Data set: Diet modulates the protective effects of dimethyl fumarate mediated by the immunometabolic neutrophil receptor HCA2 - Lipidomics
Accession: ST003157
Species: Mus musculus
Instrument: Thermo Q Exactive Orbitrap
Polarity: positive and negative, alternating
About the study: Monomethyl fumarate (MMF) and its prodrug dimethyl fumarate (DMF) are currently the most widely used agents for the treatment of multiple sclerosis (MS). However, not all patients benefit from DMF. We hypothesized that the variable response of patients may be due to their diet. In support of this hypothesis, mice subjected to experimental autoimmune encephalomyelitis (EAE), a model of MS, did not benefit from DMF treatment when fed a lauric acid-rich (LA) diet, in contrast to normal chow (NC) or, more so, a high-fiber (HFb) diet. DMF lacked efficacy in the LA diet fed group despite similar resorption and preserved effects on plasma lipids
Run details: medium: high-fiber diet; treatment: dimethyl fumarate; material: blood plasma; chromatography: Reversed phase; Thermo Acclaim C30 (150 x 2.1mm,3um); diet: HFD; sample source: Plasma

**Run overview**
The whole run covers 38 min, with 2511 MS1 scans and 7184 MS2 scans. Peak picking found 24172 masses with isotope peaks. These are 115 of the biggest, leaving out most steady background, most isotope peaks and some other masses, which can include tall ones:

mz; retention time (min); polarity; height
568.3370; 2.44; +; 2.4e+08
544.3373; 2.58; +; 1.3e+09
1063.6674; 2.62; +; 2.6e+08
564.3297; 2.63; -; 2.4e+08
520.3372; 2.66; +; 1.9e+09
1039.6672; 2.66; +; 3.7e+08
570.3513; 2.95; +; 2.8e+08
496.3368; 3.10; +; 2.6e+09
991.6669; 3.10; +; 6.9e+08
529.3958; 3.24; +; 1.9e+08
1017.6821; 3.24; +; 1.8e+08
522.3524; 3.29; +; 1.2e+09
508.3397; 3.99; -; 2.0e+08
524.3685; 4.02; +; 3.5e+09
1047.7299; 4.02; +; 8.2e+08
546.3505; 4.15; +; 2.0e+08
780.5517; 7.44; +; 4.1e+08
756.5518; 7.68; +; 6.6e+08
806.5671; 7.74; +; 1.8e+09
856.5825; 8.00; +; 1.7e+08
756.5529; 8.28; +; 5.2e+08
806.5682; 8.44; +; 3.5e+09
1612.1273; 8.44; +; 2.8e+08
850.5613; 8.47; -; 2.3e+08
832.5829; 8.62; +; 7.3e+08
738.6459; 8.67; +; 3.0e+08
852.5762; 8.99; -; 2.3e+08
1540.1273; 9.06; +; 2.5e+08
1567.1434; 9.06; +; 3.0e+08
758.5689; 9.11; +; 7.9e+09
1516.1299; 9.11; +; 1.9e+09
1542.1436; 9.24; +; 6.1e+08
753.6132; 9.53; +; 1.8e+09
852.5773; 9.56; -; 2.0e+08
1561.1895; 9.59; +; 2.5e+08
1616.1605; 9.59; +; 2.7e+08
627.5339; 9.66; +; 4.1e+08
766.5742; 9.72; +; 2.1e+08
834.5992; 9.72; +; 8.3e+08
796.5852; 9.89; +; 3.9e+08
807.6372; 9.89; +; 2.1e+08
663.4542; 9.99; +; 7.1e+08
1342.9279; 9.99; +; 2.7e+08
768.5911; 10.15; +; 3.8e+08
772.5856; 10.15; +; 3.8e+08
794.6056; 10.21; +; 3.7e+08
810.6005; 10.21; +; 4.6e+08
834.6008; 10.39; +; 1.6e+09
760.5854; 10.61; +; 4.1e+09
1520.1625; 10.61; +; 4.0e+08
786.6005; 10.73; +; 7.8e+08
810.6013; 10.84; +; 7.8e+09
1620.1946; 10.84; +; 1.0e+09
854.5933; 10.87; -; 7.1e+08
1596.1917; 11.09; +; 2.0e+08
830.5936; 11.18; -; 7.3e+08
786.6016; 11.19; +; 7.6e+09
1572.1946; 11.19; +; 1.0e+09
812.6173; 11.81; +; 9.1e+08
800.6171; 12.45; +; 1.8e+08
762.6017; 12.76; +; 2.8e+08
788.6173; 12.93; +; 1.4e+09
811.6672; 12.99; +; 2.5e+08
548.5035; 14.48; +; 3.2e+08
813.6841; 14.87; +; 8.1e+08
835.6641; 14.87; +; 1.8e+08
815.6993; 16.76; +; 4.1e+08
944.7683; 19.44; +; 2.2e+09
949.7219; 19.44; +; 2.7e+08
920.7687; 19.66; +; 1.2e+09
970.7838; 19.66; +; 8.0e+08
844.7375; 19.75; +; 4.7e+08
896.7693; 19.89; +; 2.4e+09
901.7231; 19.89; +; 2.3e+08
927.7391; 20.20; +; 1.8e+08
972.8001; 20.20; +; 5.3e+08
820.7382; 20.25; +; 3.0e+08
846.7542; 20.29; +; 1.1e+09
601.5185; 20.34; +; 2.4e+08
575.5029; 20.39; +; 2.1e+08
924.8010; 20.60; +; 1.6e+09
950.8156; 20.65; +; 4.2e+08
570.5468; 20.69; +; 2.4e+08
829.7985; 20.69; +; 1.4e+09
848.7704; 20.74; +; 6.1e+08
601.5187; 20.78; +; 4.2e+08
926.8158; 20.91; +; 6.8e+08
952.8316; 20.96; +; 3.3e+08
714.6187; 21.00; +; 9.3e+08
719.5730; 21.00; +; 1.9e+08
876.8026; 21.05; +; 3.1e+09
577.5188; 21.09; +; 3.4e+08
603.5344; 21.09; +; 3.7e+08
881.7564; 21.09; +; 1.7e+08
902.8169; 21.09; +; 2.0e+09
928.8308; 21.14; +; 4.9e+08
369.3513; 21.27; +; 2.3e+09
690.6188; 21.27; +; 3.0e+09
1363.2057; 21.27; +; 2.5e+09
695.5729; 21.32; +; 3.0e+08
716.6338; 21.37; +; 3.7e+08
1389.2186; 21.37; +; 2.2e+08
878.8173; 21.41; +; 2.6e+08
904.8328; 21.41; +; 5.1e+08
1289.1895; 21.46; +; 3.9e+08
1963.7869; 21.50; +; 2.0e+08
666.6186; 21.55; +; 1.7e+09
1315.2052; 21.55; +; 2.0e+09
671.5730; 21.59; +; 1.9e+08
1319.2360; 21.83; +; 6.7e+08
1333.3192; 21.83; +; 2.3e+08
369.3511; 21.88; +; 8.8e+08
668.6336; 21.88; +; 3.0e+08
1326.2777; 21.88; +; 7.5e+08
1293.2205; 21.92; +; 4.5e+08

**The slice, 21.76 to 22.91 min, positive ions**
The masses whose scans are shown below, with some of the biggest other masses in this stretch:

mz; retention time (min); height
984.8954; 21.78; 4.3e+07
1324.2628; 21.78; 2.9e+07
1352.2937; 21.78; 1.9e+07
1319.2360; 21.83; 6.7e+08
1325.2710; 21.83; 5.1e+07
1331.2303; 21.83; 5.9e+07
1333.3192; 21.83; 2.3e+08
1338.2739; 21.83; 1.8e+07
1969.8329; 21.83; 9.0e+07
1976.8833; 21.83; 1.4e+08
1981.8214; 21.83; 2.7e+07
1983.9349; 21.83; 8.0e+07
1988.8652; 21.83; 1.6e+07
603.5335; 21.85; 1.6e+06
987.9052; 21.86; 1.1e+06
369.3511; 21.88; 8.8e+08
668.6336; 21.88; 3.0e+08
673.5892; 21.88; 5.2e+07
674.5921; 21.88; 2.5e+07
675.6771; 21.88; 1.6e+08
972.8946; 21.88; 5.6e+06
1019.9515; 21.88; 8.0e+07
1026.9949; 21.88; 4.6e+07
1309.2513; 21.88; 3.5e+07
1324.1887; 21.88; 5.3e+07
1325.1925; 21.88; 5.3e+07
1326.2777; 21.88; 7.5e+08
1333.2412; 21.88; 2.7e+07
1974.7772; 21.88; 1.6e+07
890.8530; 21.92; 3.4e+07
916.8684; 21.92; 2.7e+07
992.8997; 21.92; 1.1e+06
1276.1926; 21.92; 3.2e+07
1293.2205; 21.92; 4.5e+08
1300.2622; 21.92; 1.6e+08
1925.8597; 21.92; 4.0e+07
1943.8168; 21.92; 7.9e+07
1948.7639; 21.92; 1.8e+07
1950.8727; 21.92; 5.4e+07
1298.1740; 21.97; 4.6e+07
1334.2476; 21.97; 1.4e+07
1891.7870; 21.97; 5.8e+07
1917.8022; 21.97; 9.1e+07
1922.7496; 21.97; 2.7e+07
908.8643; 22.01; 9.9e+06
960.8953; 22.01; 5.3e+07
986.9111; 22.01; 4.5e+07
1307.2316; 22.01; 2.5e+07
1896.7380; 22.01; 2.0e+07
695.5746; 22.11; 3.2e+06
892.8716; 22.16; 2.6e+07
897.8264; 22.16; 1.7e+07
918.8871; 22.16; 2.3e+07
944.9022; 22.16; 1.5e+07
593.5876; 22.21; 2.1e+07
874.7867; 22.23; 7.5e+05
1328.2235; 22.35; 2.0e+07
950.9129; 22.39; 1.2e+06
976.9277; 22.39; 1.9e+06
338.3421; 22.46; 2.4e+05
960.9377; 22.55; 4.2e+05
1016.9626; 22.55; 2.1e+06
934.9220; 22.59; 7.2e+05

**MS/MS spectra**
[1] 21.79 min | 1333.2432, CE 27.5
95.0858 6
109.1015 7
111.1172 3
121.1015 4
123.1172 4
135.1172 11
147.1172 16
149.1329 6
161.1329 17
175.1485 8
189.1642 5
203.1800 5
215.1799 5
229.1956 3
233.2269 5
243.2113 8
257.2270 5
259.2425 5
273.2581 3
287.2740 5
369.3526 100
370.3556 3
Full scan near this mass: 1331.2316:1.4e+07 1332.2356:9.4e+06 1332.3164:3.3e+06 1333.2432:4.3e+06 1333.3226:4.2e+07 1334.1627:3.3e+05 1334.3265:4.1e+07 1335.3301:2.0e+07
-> Low-mass fragments fit 161.1329 C12H17+, 149.1329 C11H17+, 147.1172 C11H15+, 135.1172 C10H15+, 109.1015 C8H13+, 95.0858 C7H11+. No formula scored well. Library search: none. The spectrum may be mixed.

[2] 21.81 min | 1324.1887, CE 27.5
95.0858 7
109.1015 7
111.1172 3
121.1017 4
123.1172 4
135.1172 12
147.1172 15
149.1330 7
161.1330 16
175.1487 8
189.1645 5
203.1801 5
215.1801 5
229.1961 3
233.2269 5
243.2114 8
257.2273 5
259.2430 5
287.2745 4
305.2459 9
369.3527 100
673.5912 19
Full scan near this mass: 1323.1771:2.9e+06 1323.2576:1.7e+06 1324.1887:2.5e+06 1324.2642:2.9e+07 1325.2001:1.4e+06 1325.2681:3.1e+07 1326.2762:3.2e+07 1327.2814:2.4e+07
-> Likely the lipid CE 18:1 (C45H78O2, [2M+Na]+). Another ion of the same compound would help confirm this. The spectrum may be mixed.
Peaks:
- 95.0858: C7H11+
- 109.1015: C8H13+
- 135.1172: C10H15+
- 147.1172: C11H15+
- 149.1330: C11H17+
- 161.1330: C12H17+
- 175.1487: C13H19+
- 189.1645: C14H21+
- 203.1801: C15H23+
- 215.1801: C16H23+
- 233.2269: C17H29+
- 243.2114: C18H27+
- 257.2273: C19H29+
- 259.2430: C19H31+
- 287.2745: C21H35+
- 305.2459: C18H34NaO2+

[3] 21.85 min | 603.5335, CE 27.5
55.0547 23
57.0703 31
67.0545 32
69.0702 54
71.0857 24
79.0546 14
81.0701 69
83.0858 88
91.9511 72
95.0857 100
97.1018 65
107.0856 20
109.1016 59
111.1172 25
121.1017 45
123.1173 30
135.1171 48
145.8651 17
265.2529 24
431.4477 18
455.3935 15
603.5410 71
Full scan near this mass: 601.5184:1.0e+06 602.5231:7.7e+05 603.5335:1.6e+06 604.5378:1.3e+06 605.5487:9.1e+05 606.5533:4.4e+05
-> C39H71O4+; most likely C39H72O5 as [M+H-H2O]+. No structure assigned.
Peaks:
- 55.0547: C4H7+
- 57.0703: C4H9+
- 67.0545: C5H7+
- 69.0702: C5H9+
- 71.0857: C5H11+
- 79.0546: C6H7+
- 81.0701: C6H9+
- 83.0858: C6H11+
- 95.0857: C7H11+
- 97.1018: C7H13+
- 107.0856: C8H11+
- 109.1016: C8H13+
- 111.1172: C8H15+
- 121.1017: C9H13+
- 123.1173: C9H15+
- 135.1171: C10H15+
- 265.2529: C18H33O+
- 603.5410: C39H71O4+ precursor

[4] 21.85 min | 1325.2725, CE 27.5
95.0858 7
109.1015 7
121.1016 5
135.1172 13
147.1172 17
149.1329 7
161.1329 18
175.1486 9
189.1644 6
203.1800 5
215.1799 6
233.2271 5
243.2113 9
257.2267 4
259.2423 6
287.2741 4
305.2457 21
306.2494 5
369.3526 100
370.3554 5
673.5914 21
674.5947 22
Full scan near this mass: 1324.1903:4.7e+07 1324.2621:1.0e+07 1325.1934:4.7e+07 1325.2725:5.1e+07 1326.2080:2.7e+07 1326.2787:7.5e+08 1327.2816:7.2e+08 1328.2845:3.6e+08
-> Low-mass fragments fit 161.1329 C12H17+, 149.1329 C11H17+, 147.1172 C11H15+, 135.1172 C10H15+, 121.1016 C9H13+, 109.1015 C8H13+, 95.0858 C7H11+. No formula scored well. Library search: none.

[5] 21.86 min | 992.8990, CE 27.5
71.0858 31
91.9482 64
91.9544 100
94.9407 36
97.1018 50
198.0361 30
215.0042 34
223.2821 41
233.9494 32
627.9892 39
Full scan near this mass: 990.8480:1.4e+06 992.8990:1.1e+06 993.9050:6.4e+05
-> Tentative composition C65H118NO5+. Another ion of the same compound would help confirm this. Much of the strong signal is not assigned to this ion.

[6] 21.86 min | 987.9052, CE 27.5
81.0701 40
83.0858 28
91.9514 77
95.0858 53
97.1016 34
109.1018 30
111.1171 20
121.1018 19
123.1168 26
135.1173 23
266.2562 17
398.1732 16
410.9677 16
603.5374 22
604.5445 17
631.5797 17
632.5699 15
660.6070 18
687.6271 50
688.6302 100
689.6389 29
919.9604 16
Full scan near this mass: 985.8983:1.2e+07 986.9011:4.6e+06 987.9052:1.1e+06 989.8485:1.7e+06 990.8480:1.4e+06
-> Ion formula C62H119N2O6+; adduct and structure open. Another ion of the same compound would help confirm this.
Peaks:
- 81.0701: C6H9+
- 83.0858: C6H11+
- 95.0858: C7H11+
- 97.1016: C7H13+
- 109.1018: C8H13+
- 111.1171: C8H15+
- 121.1018: C9H13+
- 123.1168: C9H15+
- 135.1173: C10H15+
- 631.5797: C40H75N2O3+
- 688.6302: C44H82NO4+
- 689.6389: C40H85N2O6+

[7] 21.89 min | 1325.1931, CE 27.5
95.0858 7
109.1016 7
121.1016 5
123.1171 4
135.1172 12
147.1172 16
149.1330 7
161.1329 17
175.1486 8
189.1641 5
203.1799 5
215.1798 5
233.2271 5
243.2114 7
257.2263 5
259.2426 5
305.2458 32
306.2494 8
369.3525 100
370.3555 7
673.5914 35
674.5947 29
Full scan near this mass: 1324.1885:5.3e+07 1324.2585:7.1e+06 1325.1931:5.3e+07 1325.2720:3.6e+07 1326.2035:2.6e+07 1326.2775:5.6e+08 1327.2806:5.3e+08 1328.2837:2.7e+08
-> Tentative composition C90H156NaO4+. The selected precursor is its M+1 isotope peak.

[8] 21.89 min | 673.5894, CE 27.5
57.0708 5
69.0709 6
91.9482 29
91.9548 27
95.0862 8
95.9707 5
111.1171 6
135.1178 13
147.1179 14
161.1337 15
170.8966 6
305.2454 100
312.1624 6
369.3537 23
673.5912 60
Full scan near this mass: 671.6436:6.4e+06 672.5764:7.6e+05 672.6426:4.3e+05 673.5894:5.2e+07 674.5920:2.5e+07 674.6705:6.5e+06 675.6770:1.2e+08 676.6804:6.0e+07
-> C45H78NaO2+; most likely C45H78O2 as [M+Na]+. No structure assigned. Class: Steroids and steroid derivatives.
Peaks:
- 57.0708: C4H9+
- 69.0709: C5H9+
- 95.0862: C7H11+
- 111.1171: C8H15+
- 135.1178: C10H15+
- 147.1179: C11H15+
- 161.1337: C12H17+
- 305.2454: C18H34NaO2+
- 369.3537: C27H45+
- 673.5912: C45H78NaO2+ precursor

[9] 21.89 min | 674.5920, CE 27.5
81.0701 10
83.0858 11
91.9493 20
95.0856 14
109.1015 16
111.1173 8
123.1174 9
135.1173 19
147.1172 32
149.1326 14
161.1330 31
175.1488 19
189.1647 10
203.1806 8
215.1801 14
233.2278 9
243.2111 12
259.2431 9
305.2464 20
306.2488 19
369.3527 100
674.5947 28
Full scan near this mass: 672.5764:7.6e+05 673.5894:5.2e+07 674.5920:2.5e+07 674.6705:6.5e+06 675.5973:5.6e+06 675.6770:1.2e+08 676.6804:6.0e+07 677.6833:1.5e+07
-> Likely the lipid CE 18:1 (C45H78O2, [M+Na]+). The selected precursor is its M+1 isotope peak.

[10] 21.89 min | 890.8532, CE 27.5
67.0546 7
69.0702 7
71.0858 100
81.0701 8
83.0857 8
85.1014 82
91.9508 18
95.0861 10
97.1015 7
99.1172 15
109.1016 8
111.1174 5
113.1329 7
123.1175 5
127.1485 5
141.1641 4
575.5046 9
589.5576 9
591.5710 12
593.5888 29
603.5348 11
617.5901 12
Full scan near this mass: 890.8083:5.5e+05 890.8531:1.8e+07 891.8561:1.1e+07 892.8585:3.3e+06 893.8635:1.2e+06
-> C57H112NO5+; most likely C57H108O5 as [M+NH4]+. No structure assigned. Class: Glycerolipids.
Peaks:
- 67.0546: C5H7+
- 69.0702: C5H9+
- 71.0858: C5H11+
- 81.0701: C6H9+
- 83.0857: C6H11+
- 85.1014: C6H13+
- 95.0861: C7H11+
- 97.1015: C7H13+
- 99.1172: C7H15+
- 109.1016: C8H13+
- 111.1174: C8H15+
- 113.1329: C8H17+
- 123.1175: C9H15+
- 127.1485: C9H19+
- 589.5576: C39H73O3+
- 591.5710: C39H75O3+
- 593.5888: C39H77O3+
- 617.5901: C41H77O3+

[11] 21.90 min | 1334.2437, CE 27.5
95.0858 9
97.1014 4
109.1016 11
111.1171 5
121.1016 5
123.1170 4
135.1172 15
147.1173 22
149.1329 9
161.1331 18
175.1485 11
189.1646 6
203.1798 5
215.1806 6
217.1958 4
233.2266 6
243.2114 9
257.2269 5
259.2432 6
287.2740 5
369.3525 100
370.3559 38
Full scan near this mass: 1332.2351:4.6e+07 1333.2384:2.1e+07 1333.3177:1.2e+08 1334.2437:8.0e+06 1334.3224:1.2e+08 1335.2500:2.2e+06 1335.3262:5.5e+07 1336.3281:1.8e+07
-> Low-mass fragments fit 161.1331 C12H17+, 149.1329 C11H17+, 147.1173 C11H15+, 135.1172 C10H15+, 109.1016 C8H13+, 95.0858 C7H11+. No formula scored well. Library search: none. The spectrum may be mixed.

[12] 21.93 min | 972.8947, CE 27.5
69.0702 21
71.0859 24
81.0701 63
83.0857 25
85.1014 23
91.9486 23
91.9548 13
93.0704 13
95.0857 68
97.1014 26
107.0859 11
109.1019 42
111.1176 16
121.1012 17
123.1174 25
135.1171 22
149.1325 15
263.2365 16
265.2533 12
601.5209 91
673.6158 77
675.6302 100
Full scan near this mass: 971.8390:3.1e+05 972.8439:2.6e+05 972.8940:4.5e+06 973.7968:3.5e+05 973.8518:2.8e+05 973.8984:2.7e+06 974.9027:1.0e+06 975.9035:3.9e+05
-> Level 3: TG 59:3 | C62H114O6 | [M+NH4]+.
Peaks:
- 69.0702: C5H9+
- 71.0859: C5H11+
- 81.0701: C6H9+
- 83.0857: C6H11+
- 85.1014: C6H13+
- 93.0704: C7H9+
- 95.0857: C7H11+
- 97.1014: C7H13+
- 107.0859: C8H11+
- 109.1019: C8H13+
- 111.1176: C8H15+
- 121.1012: C9H13+
- 123.1174: C9H15+
- 135.1171: C10H15+
- 149.1325: C11H17+
- 263.2365: C18H31O+
- 265.2533: C18H33O+
- 601.5209: C39H69O4+
- 673.6158: C44H81O4+
- 675.6302: C44H83O4+

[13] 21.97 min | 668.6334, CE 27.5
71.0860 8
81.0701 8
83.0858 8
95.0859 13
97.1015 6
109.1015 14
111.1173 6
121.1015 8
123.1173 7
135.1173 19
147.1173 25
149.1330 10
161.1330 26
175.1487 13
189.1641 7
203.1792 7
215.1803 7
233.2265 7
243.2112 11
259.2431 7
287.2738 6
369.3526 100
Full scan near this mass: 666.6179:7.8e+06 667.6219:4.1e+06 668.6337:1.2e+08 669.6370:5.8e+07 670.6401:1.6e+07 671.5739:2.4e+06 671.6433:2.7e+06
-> Appears at about the same time as scan 2, and together they fit one molecule, C45H78O2, as [2M+Na]+ there and [M+NH4]+ here. cholesteryl ester; CE 18:1; C45H78O2; [M+NH4]+. Double-bond position and branching are not determined.
Peaks:
- 71.0860: C5H11+
- 81.0701: C6H9+
- 83.0858: C6H11+
- 95.0859: C7H11+
- 97.1015: C7H13+
- 109.1015: C8H13+
- 111.1173: C8H15+
- 121.1015: C9H13+
- 123.1173: C9H15+
- 135.1173: C10H15+
- 147.1173: C11H15+
- 149.1330: C11H17+
- 161.1330: C12H17+
- 175.1487: C13H19+
- 189.1641: C14H21+
- 203.1792: C15H23+
- 215.1803: C16H23+
- 233.2265: C17H29+
- 243.2112: C18H27+
- 259.2431: C19H31+
- 287.2738: C21H35+
- 369.3526: C27H45+

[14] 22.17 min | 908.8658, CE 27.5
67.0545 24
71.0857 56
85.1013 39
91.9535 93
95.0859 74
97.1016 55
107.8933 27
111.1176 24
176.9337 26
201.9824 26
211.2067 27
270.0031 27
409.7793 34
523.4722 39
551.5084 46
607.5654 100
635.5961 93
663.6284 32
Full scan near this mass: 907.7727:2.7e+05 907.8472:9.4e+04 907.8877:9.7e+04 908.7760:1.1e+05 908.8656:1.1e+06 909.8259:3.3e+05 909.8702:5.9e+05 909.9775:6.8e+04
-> Ion formula C57H114NO6+; adduct and structure open. Class: Glycerolipids.
Peaks:
- 67.0545: C5H7+
- 71.0857: C5H11+
- 85.1013: C6H13+
- 95.0859: C7H11+
- 97.1016: C7H13+
- 111.1176: C8H15+
- 211.2067: C14H27O+
- 523.4722: C33H63O4+
- 551.5084: C35H67O4+
- 607.5654: C39H75O4+
- 635.5961: C41H79O4+
- 663.6284: C43H83O4+

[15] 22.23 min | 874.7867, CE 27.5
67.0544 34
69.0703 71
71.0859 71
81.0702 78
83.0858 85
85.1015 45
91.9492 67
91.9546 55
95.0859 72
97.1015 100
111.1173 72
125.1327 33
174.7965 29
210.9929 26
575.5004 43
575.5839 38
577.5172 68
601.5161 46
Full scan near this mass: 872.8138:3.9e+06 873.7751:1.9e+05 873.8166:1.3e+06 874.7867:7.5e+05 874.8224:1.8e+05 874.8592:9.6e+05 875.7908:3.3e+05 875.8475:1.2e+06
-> C55H104NO6+; most likely C55H100O6 as [M+NH4]+. No structure assigned.
Peaks:
- 67.0544: C5H7+
- 69.0703: C5H9+
- 71.0859: C5H11+
- 81.0702: C6H9+
- 83.0858: C6H11+
- 85.1015: C6H13+
- 95.0859: C7H11+
- 97.1015: C7H13+
- 111.1173: C8H15+
- 125.1327: C9H17+
- 577.5172: C37H69O4+

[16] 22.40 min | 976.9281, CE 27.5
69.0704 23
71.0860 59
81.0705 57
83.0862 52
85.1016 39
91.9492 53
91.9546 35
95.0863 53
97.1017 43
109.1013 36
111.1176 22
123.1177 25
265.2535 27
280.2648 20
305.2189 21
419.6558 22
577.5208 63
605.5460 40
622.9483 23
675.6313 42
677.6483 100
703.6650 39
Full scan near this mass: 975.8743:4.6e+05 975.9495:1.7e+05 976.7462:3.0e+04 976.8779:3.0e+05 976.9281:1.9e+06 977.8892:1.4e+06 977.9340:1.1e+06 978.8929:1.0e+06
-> Ion formula C62H122NO6+; adduct and structure open. Class: Glycerolipids.
Peaks:
- 69.0704: C5H9+
- 71.0860: C5H11+
- 81.0705: C6H9+
- 83.0862: C6H11+
- 85.1016: C6H13+
- 95.0863: C7H11+
- 97.1017: C7H13+
- 109.1013: C8H13+
- 111.1176: C8H15+
- 123.1177: C9H15+
- 265.2535: C18H33O+
- 280.2648: C18H34NO+
- 577.5208: C37H69O4+
- 675.6313: C44H83O4+
- 677.6483: C44H85O4+
- 703.6650: C46H87O4+

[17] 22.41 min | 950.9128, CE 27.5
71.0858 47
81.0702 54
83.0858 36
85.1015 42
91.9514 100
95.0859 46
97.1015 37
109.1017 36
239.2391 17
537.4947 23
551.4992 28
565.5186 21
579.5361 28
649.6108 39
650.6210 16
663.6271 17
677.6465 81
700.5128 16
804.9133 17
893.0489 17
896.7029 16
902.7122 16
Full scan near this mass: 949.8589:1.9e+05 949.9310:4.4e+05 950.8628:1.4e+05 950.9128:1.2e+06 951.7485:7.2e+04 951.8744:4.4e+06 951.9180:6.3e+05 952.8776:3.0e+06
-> Lipid: TG 57:0 (C60H116O6, [M+NH4]+).
Peaks:
- 71.0858: C5H11+
- 81.0702: C6H9+
- 83.0858: C6H11+
- 85.1015: C6H13+
- 95.0859: C7H11+
- 97.1015: C7H13+
- 109.1017: C8H13+
- 239.2391: C16H31O+
- 565.5186: C36H69O4+
- 579.5361: C37H71O4+
- 649.6108: C42H81O4+
- 663.6271: C43H83O4+
- 677.6465: C44H85O4+

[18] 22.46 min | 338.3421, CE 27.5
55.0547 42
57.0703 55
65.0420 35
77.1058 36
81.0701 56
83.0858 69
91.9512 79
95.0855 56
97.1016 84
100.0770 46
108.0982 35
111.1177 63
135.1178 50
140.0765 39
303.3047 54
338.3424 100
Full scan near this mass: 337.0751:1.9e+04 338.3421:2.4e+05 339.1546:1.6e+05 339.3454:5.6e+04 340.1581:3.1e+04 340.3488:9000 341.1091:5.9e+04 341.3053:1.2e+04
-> Ion formula C22H44NO+; adduct and structure open.
Peaks:
- 55.0547: C4H7+
- 57.0703: C4H9+
- 81.0701: C6H9+
- 83.0858: C6H11+
- 95.0855: C7H11+
- 97.1016: C7H13+
- 100.0770: C5H10NO+
- 111.1177: C8H15+
- 135.1178: C10H15+
- 303.3047: C22H39+ (H2O + NH3 lost)
- 338.3424: C22H44NO+ precursor

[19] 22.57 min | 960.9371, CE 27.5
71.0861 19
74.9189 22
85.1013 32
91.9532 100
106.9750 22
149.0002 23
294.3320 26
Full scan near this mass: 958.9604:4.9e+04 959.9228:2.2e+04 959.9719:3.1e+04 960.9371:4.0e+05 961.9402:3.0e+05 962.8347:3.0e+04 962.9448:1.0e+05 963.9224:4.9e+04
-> Low-mass fragments fit 85.1013 C6H13+, 71.0861 C5H11+. No formula scored well. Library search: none.

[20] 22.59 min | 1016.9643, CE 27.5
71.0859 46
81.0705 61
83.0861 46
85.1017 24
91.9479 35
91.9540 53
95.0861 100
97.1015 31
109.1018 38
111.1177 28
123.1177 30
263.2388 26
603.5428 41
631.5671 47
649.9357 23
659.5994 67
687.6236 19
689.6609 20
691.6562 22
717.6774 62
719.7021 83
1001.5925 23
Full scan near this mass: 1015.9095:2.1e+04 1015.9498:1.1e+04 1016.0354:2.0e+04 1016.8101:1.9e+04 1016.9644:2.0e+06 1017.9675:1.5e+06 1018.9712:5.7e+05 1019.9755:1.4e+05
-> Ion formula C65H126NO6+; adduct and structure open. Class: Glycerolipids.
Peaks:
- 71.0859: C5H11+
- 81.0705: C6H9+
- 83.0861: C6H11+
- 85.1017: C6H13+
- 95.0861: C7H11+
- 97.1015: C7H13+
- 109.1018: C8H13+
- 111.1177: C8H15+
- 123.1177: C9H15+
- 263.2388: C18H31O+
- 631.5671: C41H75O4+
- 659.5994: C43H79O4+
- 687.6236: C44H81NO4+•
- 717.6774: C47H89O4+

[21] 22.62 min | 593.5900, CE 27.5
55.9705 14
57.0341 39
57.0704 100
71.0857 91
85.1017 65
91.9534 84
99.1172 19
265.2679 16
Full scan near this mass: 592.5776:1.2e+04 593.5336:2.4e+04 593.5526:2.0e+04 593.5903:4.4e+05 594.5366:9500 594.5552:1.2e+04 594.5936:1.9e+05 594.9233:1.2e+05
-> Low-mass fragments fit 99.1172 C7H15+, 85.1017 C6H13+, 71.0857 C5H11+, 57.0704 C4H9+, 57.0341 C3H5O+. No formula scored well. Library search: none.

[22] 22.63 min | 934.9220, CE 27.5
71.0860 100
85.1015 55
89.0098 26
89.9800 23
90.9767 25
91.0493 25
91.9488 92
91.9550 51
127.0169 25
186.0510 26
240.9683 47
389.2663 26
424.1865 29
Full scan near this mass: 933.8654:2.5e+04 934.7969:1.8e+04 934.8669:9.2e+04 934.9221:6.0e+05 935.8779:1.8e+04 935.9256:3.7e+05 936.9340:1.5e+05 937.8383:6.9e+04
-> Low-mass fragments fit 85.1015 C6H13+, 71.0860 C5H11+. No formula scored well. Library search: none.

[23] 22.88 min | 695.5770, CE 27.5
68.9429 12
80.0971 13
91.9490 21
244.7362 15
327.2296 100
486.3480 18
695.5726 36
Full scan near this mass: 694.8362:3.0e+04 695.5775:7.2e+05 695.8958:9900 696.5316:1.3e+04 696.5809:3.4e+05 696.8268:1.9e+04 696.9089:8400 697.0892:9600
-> Tentatively the lipid CE 20:4 (C47H76O2, [M+Na]+). Another ion of the same compound would help confirm this.
Peaks:
- 327.2296: C20H32NaO2+
- 486.3480: C32H47NaO2+•
- 695.5726: C47H76NaO2+ precursor

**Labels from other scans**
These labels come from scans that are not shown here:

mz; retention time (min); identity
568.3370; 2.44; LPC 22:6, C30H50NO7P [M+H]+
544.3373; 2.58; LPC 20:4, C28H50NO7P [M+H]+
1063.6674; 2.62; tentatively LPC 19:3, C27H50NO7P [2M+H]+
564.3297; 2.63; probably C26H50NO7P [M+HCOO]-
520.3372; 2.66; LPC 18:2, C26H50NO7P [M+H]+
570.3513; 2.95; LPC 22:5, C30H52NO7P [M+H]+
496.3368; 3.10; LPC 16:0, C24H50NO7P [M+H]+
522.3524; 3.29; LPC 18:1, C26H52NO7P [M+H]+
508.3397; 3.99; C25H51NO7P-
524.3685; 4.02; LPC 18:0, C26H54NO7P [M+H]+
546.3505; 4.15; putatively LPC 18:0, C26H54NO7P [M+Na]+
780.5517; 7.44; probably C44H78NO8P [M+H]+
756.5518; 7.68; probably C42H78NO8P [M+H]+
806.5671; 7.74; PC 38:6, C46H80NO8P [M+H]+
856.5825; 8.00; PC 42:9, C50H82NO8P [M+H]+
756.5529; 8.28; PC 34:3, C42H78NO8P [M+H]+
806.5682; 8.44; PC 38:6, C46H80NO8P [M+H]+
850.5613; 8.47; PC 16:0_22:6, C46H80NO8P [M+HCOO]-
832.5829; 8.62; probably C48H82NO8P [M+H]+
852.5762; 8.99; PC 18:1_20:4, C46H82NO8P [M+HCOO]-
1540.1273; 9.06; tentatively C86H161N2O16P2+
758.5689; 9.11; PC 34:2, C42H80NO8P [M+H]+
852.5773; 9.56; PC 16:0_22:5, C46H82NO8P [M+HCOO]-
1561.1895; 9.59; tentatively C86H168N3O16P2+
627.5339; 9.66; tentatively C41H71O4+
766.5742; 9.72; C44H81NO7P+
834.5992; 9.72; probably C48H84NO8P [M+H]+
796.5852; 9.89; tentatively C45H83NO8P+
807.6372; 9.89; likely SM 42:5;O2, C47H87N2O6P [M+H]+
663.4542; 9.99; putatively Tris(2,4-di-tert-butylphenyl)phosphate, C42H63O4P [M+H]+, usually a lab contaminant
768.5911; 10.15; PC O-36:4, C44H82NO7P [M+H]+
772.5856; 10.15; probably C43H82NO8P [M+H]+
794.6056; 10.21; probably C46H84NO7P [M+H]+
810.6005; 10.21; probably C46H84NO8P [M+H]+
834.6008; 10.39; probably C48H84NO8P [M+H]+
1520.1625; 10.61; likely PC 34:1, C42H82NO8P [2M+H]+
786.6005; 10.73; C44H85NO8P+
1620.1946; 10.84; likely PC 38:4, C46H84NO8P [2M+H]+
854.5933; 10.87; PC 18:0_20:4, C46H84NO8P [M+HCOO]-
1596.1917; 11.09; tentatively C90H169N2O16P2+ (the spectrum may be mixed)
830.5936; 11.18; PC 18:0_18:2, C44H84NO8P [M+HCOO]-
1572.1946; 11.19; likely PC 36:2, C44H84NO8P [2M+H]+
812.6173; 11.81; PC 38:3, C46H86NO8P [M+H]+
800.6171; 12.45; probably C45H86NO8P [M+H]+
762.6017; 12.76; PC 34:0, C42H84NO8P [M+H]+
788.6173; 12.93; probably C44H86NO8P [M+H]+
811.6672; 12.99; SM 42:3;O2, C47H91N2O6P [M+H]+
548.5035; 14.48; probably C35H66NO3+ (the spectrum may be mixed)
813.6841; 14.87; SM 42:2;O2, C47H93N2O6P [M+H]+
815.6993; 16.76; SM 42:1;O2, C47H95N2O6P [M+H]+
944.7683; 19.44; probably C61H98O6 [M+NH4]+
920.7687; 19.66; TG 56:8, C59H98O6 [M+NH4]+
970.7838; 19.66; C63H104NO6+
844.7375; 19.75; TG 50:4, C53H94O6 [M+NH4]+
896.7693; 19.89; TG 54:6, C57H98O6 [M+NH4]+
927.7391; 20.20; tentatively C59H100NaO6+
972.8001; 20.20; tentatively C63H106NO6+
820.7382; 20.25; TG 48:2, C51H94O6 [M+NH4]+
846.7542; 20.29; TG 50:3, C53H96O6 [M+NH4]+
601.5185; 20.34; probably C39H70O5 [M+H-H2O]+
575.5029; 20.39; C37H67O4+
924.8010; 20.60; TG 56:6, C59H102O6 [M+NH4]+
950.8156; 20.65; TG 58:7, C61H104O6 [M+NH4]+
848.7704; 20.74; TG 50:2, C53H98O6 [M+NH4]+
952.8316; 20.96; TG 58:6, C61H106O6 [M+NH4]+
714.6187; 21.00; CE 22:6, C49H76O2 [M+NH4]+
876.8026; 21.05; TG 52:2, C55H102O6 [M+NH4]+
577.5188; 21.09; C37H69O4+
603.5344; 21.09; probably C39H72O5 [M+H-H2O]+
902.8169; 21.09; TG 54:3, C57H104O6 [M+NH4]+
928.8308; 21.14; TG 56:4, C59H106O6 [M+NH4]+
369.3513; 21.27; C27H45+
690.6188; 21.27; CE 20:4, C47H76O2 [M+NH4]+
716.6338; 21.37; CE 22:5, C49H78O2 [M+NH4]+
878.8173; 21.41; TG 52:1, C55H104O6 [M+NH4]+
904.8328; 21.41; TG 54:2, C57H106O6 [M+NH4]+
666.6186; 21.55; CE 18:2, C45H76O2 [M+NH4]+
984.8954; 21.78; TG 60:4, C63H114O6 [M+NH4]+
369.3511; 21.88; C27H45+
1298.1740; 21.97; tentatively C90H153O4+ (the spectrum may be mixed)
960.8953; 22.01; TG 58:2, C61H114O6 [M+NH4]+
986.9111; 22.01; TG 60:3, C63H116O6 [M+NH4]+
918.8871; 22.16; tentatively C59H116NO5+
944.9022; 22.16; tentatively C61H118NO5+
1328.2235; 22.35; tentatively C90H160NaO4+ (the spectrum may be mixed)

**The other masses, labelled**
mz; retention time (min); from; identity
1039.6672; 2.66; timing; probably [2M+H]+ of the molecule that gives 520.3372 (LPC 18:2)
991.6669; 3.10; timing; probably [2M+H]+ of the molecule that gives 496.3368 (LPC 16:0)
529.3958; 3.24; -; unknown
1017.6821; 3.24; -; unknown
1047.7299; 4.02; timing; probably [2M+H]+ of the molecule that gives 524.3685 (LPC 18:0)
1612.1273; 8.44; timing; probably [2M+H]+ of the molecule that gives 806.5682 (PC 38:6)
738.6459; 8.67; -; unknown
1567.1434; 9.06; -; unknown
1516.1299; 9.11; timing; probably [2M+H]+ of the molecule that gives 758.5689 (PC 34:2)
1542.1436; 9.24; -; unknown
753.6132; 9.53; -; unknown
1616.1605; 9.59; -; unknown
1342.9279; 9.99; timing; probably [2M+NH4]+ of the molecule that gives 663.4542 (putatively Tris(2,4-di-tert-butylphenyl)phosphate), usually a lab contaminant
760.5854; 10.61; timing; probably [M+H]+ of the molecule that gives 1520.1625 (likely PC 34:1)
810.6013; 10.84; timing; probably [M+H]+ of the molecule that gives 1620.1946 (likely PC 38:4)
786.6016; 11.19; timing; probably [M+H]+ of the molecule that gives 1572.1946 (likely PC 36:2)
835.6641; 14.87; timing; probably [M+Na]+ of the molecule that gives 813.6841 (SM 42:2;O2)
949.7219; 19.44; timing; probably [M+Na]+ of the molecule that gives 944.7683 (C61H98O6)
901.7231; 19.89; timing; probably [M+Na]+ of the molecule that gives 896.7693 (TG 54:6)
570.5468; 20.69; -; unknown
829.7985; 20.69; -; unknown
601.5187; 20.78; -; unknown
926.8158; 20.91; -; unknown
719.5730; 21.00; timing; probably [M+Na]+ of the molecule that gives 714.6187 (CE 22:6)
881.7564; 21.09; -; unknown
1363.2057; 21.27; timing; probably [2M+NH4]+ of the molecule that gives 690.6188 (CE 20:4)
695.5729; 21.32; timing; probably [M+Na]+ of the molecule that gives 690.6188 (CE 20:4)
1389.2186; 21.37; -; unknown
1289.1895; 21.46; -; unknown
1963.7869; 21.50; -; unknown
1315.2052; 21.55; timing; probably [2M+NH4]+ of the molecule that gives 666.6186 (CE 18:2)
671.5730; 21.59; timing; probably [M+Na]+ of the molecule that gives 666.6186 (CE 18:2)
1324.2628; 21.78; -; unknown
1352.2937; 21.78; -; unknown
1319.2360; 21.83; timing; probably [2M+NH4]+ of the molecule that gives 668.6336 (CE 18:1)
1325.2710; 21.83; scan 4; unknown
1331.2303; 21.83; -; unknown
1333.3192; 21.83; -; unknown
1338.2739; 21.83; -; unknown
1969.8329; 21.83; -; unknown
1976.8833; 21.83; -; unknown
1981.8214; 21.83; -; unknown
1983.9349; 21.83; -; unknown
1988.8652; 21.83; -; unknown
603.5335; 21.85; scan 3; probably C39H72O5 [M+H-H2O]+
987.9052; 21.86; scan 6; probably C62H119N2O6+
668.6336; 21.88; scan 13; CE 18:1, C45H78O2 [M+NH4]+
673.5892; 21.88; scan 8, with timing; probably [M+Na]+ of the molecule that gives 668.6336 (CE 18:1)
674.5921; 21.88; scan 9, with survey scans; probably an isotope peak of 673.5892
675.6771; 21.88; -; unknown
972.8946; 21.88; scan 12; TG 59:3, C62H114O6 [M+NH4]+
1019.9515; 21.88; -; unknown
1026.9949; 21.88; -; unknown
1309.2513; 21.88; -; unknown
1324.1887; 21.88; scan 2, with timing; probably [2M+Na]+ of the molecule that gives 668.6336 (CE 18:1)
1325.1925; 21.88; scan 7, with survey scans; probably an isotope peak of 1324.1887
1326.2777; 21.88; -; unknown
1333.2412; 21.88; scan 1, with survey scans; probably an isotope peak of 1331.2303
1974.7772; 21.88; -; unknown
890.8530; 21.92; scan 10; probably C57H108O5 [M+NH4]+
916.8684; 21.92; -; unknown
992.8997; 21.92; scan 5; tentatively C65H118NO5+ (the spectrum may be mixed)
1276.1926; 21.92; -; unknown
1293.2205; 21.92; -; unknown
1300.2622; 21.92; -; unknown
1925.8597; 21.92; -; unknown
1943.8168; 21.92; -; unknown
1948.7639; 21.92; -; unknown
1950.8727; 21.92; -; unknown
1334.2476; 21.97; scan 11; unknown
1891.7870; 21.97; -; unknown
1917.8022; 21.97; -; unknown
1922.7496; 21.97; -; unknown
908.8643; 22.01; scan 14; C57H114NO6+
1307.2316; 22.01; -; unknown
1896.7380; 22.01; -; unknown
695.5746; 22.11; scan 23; tentatively CE 20:4, C47H76O2 [M+Na]+
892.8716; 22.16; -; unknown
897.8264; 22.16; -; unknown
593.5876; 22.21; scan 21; unknown
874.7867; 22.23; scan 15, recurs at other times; probably C55H100O6 [M+NH4]+ (perhaps background, or a peak's tail)
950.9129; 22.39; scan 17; TG 57:0, C60H116O6 [M+NH4]+
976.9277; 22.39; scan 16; C62H122NO6+
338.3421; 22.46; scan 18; C22H44NO+
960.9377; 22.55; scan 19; unknown
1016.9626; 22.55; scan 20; C65H126NO6+
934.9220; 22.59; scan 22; unknown

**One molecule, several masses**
- At 2.66 min, 2 masses probably come from one molecule, LPC 18:2 (C26H50NO7P): 520.3372 [M+H]+ and 1039.6672 [2M+H]+.
- At 3.10 min, 2 masses probably come from one molecule, LPC 16:0 (C24H50NO7P): 496.3368 [M+H]+ and 991.6669 [2M+H]+.
- At 4.02 min, 2 masses probably come from one molecule, LPC 18:0 (C26H54NO7P): 524.3685 [M+H]+ and 1047.7299 [2M+H]+.
- At 8.44 min, 2 masses probably come from one molecule, PC 38:6 (C46H80NO8P): 806.5682 [M+H]+ and 1612.1273 [2M+H]+.
- At 9.11 min, 2 masses probably come from one molecule, PC 34:2 (C42H80NO8P): 758.5689 [M+H]+ and 1516.1299 [2M+H]+.
- At 9.99 min, 2 masses probably come from one molecule, putatively Tris(2,4-di-tert-butylphenyl)phosphate (C42H63O4P), usually a lab contaminant: 663.4542 [M+H]+ and 1342.9279 [2M+NH4]+.
- At 10.61 min, 2 masses probably come from one molecule, likely PC 34:1 (C42H82NO8P): 1520.1625 [2M+H]+ and 760.5854 [M+H]+.
- At 10.84 min, 2 masses probably come from one molecule, likely PC 38:4 (C46H84NO8P): 1620.1946 [2M+H]+ and 810.6013 [M+H]+.
- At 11.19 min, 2 masses probably come from one molecule, likely PC 36:2 (C44H84NO8P): 1572.1946 [2M+H]+ and 786.6016 [M+H]+.
- At 14.87 min, 2 masses probably come from one molecule, SM 42:2;O2 (C47H93N2O6P): 813.6841 [M+H]+ and 835.6641 [M+Na]+.
- At 19.44 min, 2 masses probably come from one molecule, C61H98O6: 944.7683 [M+NH4]+ and 949.7219 [M+Na]+.
- At 19.89 min, 2 masses probably come from one molecule, TG 54:6 (C57H98O6): 896.7693 [M+NH4]+ and 901.7231 [M+Na]+.
- At 21.00 min, 2 masses probably come from one molecule, CE 22:6 (C49H76O2): 714.6187 [M+NH4]+ and 719.5730 [M+Na]+.
- At 21.27 min, 3 masses probably come from one molecule, CE 20:4 (C47H76O2): 690.6188 [M+NH4]+, 695.5729 [M+Na]+ and 1363.2057 [2M+NH4]+.
- At 21.55 min, 3 masses probably come from one molecule, CE 18:2 (C45H76O2): 666.6186 [M+NH4]+, 671.5730 [M+Na]+ and 1315.2052 [2M+NH4]+.
- At 21.88 min, 4 masses probably come from one molecule, CE 18:1 (C45H78O2): 668.6336 [M+NH4]+, 673.5892 [M+Na]+, 1324.1887 [2M+Na]+ and 1319.2360 [2M+NH4]+.